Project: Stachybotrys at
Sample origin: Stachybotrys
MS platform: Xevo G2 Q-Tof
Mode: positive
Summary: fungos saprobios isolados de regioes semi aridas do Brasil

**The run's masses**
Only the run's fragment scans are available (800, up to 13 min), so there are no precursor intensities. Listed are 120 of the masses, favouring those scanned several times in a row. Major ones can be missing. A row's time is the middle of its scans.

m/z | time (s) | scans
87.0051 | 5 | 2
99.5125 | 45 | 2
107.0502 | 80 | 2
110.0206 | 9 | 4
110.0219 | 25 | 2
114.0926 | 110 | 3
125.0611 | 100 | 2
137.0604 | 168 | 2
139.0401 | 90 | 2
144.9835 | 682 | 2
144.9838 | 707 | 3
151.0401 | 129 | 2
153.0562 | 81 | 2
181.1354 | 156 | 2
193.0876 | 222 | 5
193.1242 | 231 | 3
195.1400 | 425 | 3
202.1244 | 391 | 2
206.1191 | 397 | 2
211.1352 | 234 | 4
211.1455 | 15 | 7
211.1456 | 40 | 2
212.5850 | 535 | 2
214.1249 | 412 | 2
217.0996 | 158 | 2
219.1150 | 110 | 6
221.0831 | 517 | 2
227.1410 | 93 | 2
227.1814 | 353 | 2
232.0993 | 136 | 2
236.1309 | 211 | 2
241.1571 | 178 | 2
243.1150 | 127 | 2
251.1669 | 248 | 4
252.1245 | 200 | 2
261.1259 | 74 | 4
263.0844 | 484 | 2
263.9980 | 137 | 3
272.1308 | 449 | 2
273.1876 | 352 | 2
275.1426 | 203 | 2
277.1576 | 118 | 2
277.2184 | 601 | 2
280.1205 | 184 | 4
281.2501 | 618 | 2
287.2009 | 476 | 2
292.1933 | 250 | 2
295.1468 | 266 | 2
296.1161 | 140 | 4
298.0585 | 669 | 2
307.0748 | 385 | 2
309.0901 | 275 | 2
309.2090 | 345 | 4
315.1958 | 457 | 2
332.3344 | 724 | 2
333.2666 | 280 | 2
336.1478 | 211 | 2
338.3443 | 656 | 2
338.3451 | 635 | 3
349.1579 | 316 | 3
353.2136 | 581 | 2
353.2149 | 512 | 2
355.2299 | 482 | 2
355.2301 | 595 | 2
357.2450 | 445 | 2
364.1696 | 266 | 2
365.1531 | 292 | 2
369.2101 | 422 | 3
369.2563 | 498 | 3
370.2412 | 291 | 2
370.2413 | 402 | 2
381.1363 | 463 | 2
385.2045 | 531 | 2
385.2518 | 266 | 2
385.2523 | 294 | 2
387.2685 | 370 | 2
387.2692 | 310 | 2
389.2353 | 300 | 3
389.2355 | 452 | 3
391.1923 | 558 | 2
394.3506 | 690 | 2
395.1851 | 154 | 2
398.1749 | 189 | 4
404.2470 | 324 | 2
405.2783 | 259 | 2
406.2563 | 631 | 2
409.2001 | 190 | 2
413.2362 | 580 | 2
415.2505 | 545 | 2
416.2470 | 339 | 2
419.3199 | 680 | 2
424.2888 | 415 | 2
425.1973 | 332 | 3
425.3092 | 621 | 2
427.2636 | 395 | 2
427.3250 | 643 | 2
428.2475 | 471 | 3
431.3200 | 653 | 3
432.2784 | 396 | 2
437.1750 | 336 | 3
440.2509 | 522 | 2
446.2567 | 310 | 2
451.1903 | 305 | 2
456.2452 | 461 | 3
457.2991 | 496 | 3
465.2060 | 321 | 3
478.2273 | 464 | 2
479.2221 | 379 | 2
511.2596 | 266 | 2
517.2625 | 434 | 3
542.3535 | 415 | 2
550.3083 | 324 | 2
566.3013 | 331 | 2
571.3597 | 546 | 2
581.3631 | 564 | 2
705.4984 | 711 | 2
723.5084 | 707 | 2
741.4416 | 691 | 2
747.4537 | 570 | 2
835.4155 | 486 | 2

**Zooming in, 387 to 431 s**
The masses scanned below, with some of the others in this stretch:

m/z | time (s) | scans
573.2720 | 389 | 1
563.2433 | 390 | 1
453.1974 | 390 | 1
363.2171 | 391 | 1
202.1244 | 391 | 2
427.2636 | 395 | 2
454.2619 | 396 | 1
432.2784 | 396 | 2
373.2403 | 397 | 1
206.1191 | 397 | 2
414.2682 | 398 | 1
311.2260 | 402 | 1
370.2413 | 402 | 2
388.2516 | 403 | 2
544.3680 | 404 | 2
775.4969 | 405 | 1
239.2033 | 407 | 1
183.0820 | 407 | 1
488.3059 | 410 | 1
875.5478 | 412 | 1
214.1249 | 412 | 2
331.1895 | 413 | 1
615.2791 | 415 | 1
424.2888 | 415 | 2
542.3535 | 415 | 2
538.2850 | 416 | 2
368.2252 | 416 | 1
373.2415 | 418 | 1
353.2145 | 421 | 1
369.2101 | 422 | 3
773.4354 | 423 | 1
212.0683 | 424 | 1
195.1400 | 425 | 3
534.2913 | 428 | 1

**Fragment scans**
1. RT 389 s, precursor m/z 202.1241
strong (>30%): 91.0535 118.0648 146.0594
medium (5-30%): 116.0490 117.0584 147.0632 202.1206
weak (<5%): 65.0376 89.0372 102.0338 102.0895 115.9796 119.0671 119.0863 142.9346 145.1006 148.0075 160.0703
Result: Fragments: 146.0594 C9H8NO+, 118.0648 C8H8N+. C13H16NO+; most likely C13H15NO as [M+H]+. No structure assigned. (p = 0.71)

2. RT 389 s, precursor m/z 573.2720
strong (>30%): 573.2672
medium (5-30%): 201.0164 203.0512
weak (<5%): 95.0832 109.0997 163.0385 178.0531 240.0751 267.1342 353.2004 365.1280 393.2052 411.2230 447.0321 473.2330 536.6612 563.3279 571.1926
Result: Ion formula probably C29H42NaO10+. (p = 0.84)

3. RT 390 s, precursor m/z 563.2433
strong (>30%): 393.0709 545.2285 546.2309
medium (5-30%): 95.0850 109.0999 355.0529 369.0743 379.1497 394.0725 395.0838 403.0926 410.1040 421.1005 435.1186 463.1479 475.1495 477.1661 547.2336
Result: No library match. No confident formula. Mass differences fit H2O to 545.2285. Fragments with one fitting formula: 95.0850 C7H11+.

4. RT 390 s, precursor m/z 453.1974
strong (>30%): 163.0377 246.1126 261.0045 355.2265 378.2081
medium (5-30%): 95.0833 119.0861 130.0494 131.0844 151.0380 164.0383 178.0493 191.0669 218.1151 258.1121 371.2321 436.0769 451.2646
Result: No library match. No confident formula. Fragments with one fitting formula: 130.0494 C5H8NO3+, 119.0861 C9H11+.

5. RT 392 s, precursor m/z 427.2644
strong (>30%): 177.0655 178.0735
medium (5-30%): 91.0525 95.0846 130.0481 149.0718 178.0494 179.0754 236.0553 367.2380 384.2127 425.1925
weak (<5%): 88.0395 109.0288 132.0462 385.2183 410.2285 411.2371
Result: C25H35N2O4+; most likely C25H34N2O4 as [M+H]+. No structure assigned. (p = 0.93).
Ranked candidates for C25H34N2O4 [M+H]+:
  CC(=O)OC1CCC23Oc4c(c(O)cc5c4CNC5=N)CC2(C)C(C)CCC3C1(C)C, p=0.18
  none of these, p=0.82

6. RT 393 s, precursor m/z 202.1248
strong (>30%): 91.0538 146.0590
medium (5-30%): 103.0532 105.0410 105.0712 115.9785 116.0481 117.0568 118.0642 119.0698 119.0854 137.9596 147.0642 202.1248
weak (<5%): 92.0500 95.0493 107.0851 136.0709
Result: Ion formula C13H16NO+; adduct and structure open. (p = 0.99)

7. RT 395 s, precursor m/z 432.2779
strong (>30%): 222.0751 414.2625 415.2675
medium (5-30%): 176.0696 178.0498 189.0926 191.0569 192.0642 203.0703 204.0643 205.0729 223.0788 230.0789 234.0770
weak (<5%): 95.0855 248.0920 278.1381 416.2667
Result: Assigned product ions: 414.2625 C25H36NO4+, 222.0751 C11H12NO4+, 204.0643 C11H10NO3+, 178.0498 C9H8NO3+. C25H38NO5+; most likely C25H37NO5 as [M+H]+. No structure assigned. (p = 0.96)

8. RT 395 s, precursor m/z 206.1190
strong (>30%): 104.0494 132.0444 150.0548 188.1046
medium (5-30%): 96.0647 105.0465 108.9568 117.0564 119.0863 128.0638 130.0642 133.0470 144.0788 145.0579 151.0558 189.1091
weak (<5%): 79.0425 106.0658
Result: Fragments: 150.0548 C8H8NO2+, 132.0444 C8H6NO+. C12H16NO2+; most likely C12H15NO2 as [M+H]+. No structure assigned. (p = 0.84).
Ranked candidates for C12H15NO2 [M+H]+:
  2-amino-3-(3-methylbut-2-enyl)benzoic acid, CC(C)=CCc1cccc(C(=O)O)c1N, p=0.10
  none of these, p=0.90

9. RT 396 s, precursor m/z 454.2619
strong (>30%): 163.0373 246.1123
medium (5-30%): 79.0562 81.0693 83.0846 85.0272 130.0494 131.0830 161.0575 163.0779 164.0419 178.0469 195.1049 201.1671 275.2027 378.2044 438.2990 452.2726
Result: Appears at about the same time as scan 7, and together they fit one molecule, C25H37NO5, as [M+H]+ there and [M+Na]+ here. That would make the ion C25H37NNaO5+.

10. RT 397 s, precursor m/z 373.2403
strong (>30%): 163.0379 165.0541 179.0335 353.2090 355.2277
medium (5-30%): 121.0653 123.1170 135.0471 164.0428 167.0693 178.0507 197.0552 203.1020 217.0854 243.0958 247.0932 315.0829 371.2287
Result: Assigned ions: 179.0335 C9H7O4+, 163.0379 C9H7O3+. C23H33O4+; most likely C23H32O4 as [M+H]+. No structure assigned. (p = 0.84)

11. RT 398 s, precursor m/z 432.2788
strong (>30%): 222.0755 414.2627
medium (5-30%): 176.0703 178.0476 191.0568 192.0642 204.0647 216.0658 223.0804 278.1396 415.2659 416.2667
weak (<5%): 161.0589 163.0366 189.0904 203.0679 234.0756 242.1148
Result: C25H38NO5+; most likely C25H37NO5 as [M+H]+. No structure assigned. (p = 0.96)

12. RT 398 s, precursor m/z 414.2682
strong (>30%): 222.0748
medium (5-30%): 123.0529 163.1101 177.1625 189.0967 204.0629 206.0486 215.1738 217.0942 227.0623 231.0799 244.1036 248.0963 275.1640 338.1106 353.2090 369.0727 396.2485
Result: Fragment formulas: 222.0748 C11H12NO4+, 177.1625 C13H21+. Ion formula probably C25H36NO4+. Some main peaks are unassigned, so the spectrum may be mixed.

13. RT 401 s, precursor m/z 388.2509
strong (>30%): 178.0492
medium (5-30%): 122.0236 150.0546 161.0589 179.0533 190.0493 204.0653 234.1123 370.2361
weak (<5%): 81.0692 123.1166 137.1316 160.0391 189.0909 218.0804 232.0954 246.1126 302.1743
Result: Fragments: 234.1123 C13H16NO3+, 178.0492 C9H8NO3+. C23H34NO4+; most likely C23H33NO4 as [M+H]+. No structure assigned. (p = 0.97) Likely class: Prenol lipids.

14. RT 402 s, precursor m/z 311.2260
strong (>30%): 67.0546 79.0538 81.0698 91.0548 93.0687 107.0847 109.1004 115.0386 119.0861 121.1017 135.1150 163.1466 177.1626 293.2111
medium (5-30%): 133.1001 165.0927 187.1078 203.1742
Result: Fragment formulas: 293.2111 C18H29O3+, 177.1626 C13H21+, 121.1017 C9H13+, 119.0861 C9H11+, 109.1004 C8H13+, 107.0847 C8H11+. Ion formula C18H31O4+; adduct and structure open. (p = 0.91)

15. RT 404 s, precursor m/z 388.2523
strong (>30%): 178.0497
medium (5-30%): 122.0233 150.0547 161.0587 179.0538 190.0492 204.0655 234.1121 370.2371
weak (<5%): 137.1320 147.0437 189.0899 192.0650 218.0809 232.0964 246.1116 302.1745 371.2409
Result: Assigned ions: 370.2371 C23H32NO3+, 234.1121 C13H16NO3+, 178.0497 C9H8NO3+. C23H34NO4+; most likely C23H33NO4 as [M+H]+. No structure assigned. (p = 0.97)

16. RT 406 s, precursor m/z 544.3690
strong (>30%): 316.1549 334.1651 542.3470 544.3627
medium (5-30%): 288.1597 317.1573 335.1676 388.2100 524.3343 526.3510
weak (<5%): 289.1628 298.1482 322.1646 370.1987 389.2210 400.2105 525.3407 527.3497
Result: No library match. Tentative formulas, best first: C32H50NO6+ 0.65. Under C32H50NO6+: fragment formulas: 526.3510 C32H48NO5+, 334.1651 C18H24NO5+, 316.1549 C18H22NO4+, 288.1597 C17H22NO3+. Mass differences fit H2O to 526.3510.

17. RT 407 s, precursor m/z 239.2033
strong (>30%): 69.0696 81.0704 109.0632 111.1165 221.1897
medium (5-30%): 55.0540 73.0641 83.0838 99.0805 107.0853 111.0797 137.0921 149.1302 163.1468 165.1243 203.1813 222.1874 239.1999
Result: Assigned product ions: 221.1897 C15H25O+, 163.1468 C12H19+, 111.1165 C8H15+, 81.0704 C6H9+, 69.0696 C5H9+, 55.0540 C4H7+. C15H27O2+; most likely C15H26O2 as [M+H]+. No structure assigned. (p = 0.89)

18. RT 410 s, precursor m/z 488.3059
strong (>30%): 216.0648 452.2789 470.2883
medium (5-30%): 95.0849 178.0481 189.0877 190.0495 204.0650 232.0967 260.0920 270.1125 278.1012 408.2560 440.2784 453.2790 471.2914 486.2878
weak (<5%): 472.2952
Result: Peaks explained: 470.2883 C28H40NO5+, 452.2789 C28H38NO4+, 260.0920 C14H14NO4+, 232.0967 C13H14NO3+, 216.0648 C12H10NO3+, 204.0650 C11H10NO3+. C28H42NO6+; most likely C28H41NO6 as [M+H]+. No structure assigned. (p = 0.97)

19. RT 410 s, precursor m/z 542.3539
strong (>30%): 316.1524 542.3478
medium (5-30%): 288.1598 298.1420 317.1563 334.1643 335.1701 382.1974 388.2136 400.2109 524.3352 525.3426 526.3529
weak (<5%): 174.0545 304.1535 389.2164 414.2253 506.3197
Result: Fragments: 524.3352 C32H46NO5+, 400.2109 C23H30NO5+, 388.2136 C22H30NO5+, 334.1643 C18H24NO5+, 316.1524 C18H22NO4+, 288.1598 C17H22NO3+. Ion formula probably C32H48NO6+. (p = 0.67)

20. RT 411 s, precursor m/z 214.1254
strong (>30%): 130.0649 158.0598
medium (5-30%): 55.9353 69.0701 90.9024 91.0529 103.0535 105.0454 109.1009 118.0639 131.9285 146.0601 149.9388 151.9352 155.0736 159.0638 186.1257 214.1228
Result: Assigned ions: 158.0598 C10H8NO+, 130.0649 C9H8N+. C14H16NO+; most likely C14H15NO as [M+H]+. No structure assigned. (p = 0.86). Likely class: Indoles and derivatives.
Ranked candidates for C14H15NO [M+H]+:
  6-(3-methylbut-2-enyl)-1H-indole-3-carbaldehyde, CC(C)=CCc1ccc2c(C=O)c[nH]c2c1, p=0.18
  CC(C)=CCc1ccc2[nH]cc(C=O)c2c1 (in silico), p=0.03
  none of these, p=0.79

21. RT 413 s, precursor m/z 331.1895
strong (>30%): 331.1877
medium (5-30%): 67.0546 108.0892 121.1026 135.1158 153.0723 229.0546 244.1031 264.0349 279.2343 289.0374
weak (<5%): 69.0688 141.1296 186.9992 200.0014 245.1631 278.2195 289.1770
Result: Ion formula probably C18H28NaO4+. This scan alone may not settle the call.

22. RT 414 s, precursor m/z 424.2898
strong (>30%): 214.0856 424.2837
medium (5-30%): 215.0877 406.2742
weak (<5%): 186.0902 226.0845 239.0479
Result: C27H38NO3+; most likely C27H37NO3 as [M+H]+. No structure assigned. (p = 0.81)

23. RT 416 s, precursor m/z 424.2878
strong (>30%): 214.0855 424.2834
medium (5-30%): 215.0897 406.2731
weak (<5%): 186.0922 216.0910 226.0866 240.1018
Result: Peaks explained: 406.2731 C27H36NO2+, 214.0855 C13H12NO2+. C27H38NO3+; most likely C27H37NO3 as [M+H]+. No structure assigned. (p = 0.81)

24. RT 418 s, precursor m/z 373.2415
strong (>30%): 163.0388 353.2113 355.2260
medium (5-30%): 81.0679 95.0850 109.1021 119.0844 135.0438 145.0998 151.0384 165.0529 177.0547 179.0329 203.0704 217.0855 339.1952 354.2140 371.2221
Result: Assigned ions: 355.2260 C23H31O3+, 217.0855 C13H13O3+, 163.0388 C9H7O3+, 135.0438 C8H7O2+. C23H33O4+; most likely C23H32O4 as [M+H]+. No structure assigned. (p = 0.83).
Ranked candidates for C23H32O4 [M+H]+:
  CC(C)=CCCC(C)=CCCC(C)=CCc1c(O)cc(CO)c(C=O)c1O, p=0.07
  CC(C)=CCCC(C)=CCCC(C)=CCc1c(O)cc(C)c(C(=O)O)c1O, p=0.04
  none of these, p=0.89

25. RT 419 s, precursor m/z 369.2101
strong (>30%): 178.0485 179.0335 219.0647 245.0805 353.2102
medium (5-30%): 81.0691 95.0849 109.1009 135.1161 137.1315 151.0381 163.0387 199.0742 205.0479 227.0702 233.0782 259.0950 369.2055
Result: Peaks explained: 259.0950 C15H15O4+, 245.0805 C14H13O4+, 219.0647 C12H11O4+, 179.0335 C9H7O4+. Ion formula C23H29O4+; adduct and structure open. (p = 0.99)

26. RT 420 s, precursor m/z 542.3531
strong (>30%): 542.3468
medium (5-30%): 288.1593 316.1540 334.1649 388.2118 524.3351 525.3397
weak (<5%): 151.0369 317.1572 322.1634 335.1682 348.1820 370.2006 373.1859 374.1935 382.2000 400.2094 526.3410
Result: Fragments: 524.3351 C32H46NO5+, 388.2118 C22H30NO5+, 334.1649 C18H24NO5+, 316.1540 C18H22NO4+. Ion formula probably C32H48NO6+. (p = 0.67)

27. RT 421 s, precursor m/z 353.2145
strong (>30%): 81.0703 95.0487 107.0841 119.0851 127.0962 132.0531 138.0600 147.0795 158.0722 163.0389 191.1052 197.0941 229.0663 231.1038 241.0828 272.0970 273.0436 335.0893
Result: Assigned product ions: 191.1052 C12H15O2+, 163.0389 C9H7O3+, 147.0795 C10H11O+, 119.0851 C9H11+, 95.0487 C6H7O+, 81.0703 C6H9+. Ion formula probably C23H29O3+.

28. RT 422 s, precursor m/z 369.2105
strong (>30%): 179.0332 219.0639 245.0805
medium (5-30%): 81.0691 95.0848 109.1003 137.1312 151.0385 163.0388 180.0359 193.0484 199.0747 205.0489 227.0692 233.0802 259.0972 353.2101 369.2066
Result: Ion formula C23H29O4+; adduct and structure open. (p = 0.99)

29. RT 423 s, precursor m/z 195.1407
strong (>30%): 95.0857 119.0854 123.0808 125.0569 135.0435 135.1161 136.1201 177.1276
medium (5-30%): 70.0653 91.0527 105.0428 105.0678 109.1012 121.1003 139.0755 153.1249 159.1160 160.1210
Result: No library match. No confident formula. Mass differences fit H2O to 177.1276, C4H8 to 139.0755.

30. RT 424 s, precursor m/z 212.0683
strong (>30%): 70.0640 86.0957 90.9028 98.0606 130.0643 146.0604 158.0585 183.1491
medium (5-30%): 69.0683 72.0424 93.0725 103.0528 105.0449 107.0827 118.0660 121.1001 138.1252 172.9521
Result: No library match. No confident formula. Fragments with one fitting formula: 130.0643 C9H8N+, 98.0606 C5H8NO+, 86.0957 C5H12N+, 70.0640 C4H8N+.

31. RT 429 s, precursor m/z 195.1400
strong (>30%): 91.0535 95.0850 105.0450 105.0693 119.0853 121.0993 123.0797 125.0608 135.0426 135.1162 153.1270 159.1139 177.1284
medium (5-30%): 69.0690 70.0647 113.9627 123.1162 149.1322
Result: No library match. No confident formula. Mass differences fit H2O to 177.1284, C2H2O to 153.1270, CH2O2 to 149.1322, C2H4O2 to 135.1162.

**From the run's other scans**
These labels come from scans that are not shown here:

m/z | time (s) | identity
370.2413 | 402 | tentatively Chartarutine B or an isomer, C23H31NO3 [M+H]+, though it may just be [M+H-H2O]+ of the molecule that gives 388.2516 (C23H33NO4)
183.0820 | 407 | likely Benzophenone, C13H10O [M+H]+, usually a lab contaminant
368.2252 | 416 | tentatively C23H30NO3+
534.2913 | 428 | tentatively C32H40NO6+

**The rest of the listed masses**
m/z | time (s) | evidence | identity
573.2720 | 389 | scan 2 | tentatively C29H42NaO10+
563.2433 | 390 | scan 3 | no label
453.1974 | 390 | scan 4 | no label
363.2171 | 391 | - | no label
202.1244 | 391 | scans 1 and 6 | probably C13H15NO [M+H]+
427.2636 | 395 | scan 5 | probably C25H34N2O4 [M+H]+
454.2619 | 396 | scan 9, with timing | probably [M+Na]+ of the molecule that gives 432.2784 (C25H37NO5)
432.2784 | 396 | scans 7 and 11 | probably C25H37NO5 [M+H]+
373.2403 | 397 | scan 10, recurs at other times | probably C23H32O4 [M+H]+ (perhaps background, or a peak's tail)
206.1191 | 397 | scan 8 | probably C12H15NO2 [M+H]+
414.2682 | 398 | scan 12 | tentatively C25H36NO4+ (the spectrum may be mixed)
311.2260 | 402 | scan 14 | C18H31O4+
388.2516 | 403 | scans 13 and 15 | probably C23H33NO4 [M+H]+
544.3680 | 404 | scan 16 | no label
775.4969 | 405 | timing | probably [2M+H]+ of the molecule that gives 388.2516 (C23H33NO4)
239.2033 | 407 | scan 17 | probably C15H26O2 [M+H]+
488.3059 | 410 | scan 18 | probably C28H41NO6 [M+H]+
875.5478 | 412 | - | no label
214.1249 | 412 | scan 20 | probably C14H15NO [M+H]+
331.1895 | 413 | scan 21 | tentatively C18H28NaO4+
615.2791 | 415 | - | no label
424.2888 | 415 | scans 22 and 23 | probably C27H37NO3 [M+H]+
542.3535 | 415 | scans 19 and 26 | tentatively C32H48NO6+
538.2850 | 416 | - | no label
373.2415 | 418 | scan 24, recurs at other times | probably C23H32O4 [M+H]+ (perhaps background, or a peak's tail)
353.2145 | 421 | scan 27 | tentatively C23H29O3+
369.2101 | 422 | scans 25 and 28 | C23H29O4+
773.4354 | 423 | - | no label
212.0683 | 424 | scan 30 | no label
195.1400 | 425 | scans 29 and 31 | no label

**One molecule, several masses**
- At 396 s, 2 masses probably come from one molecule, C25H37NO5: 432.2784 [M+H]+ and 454.2619 [M+Na]+.
- At 403 s, 2 masses probably come from one molecule, C23H33NO4: 388.2516 [M+H]+ and 775.4969 [2M+H]+.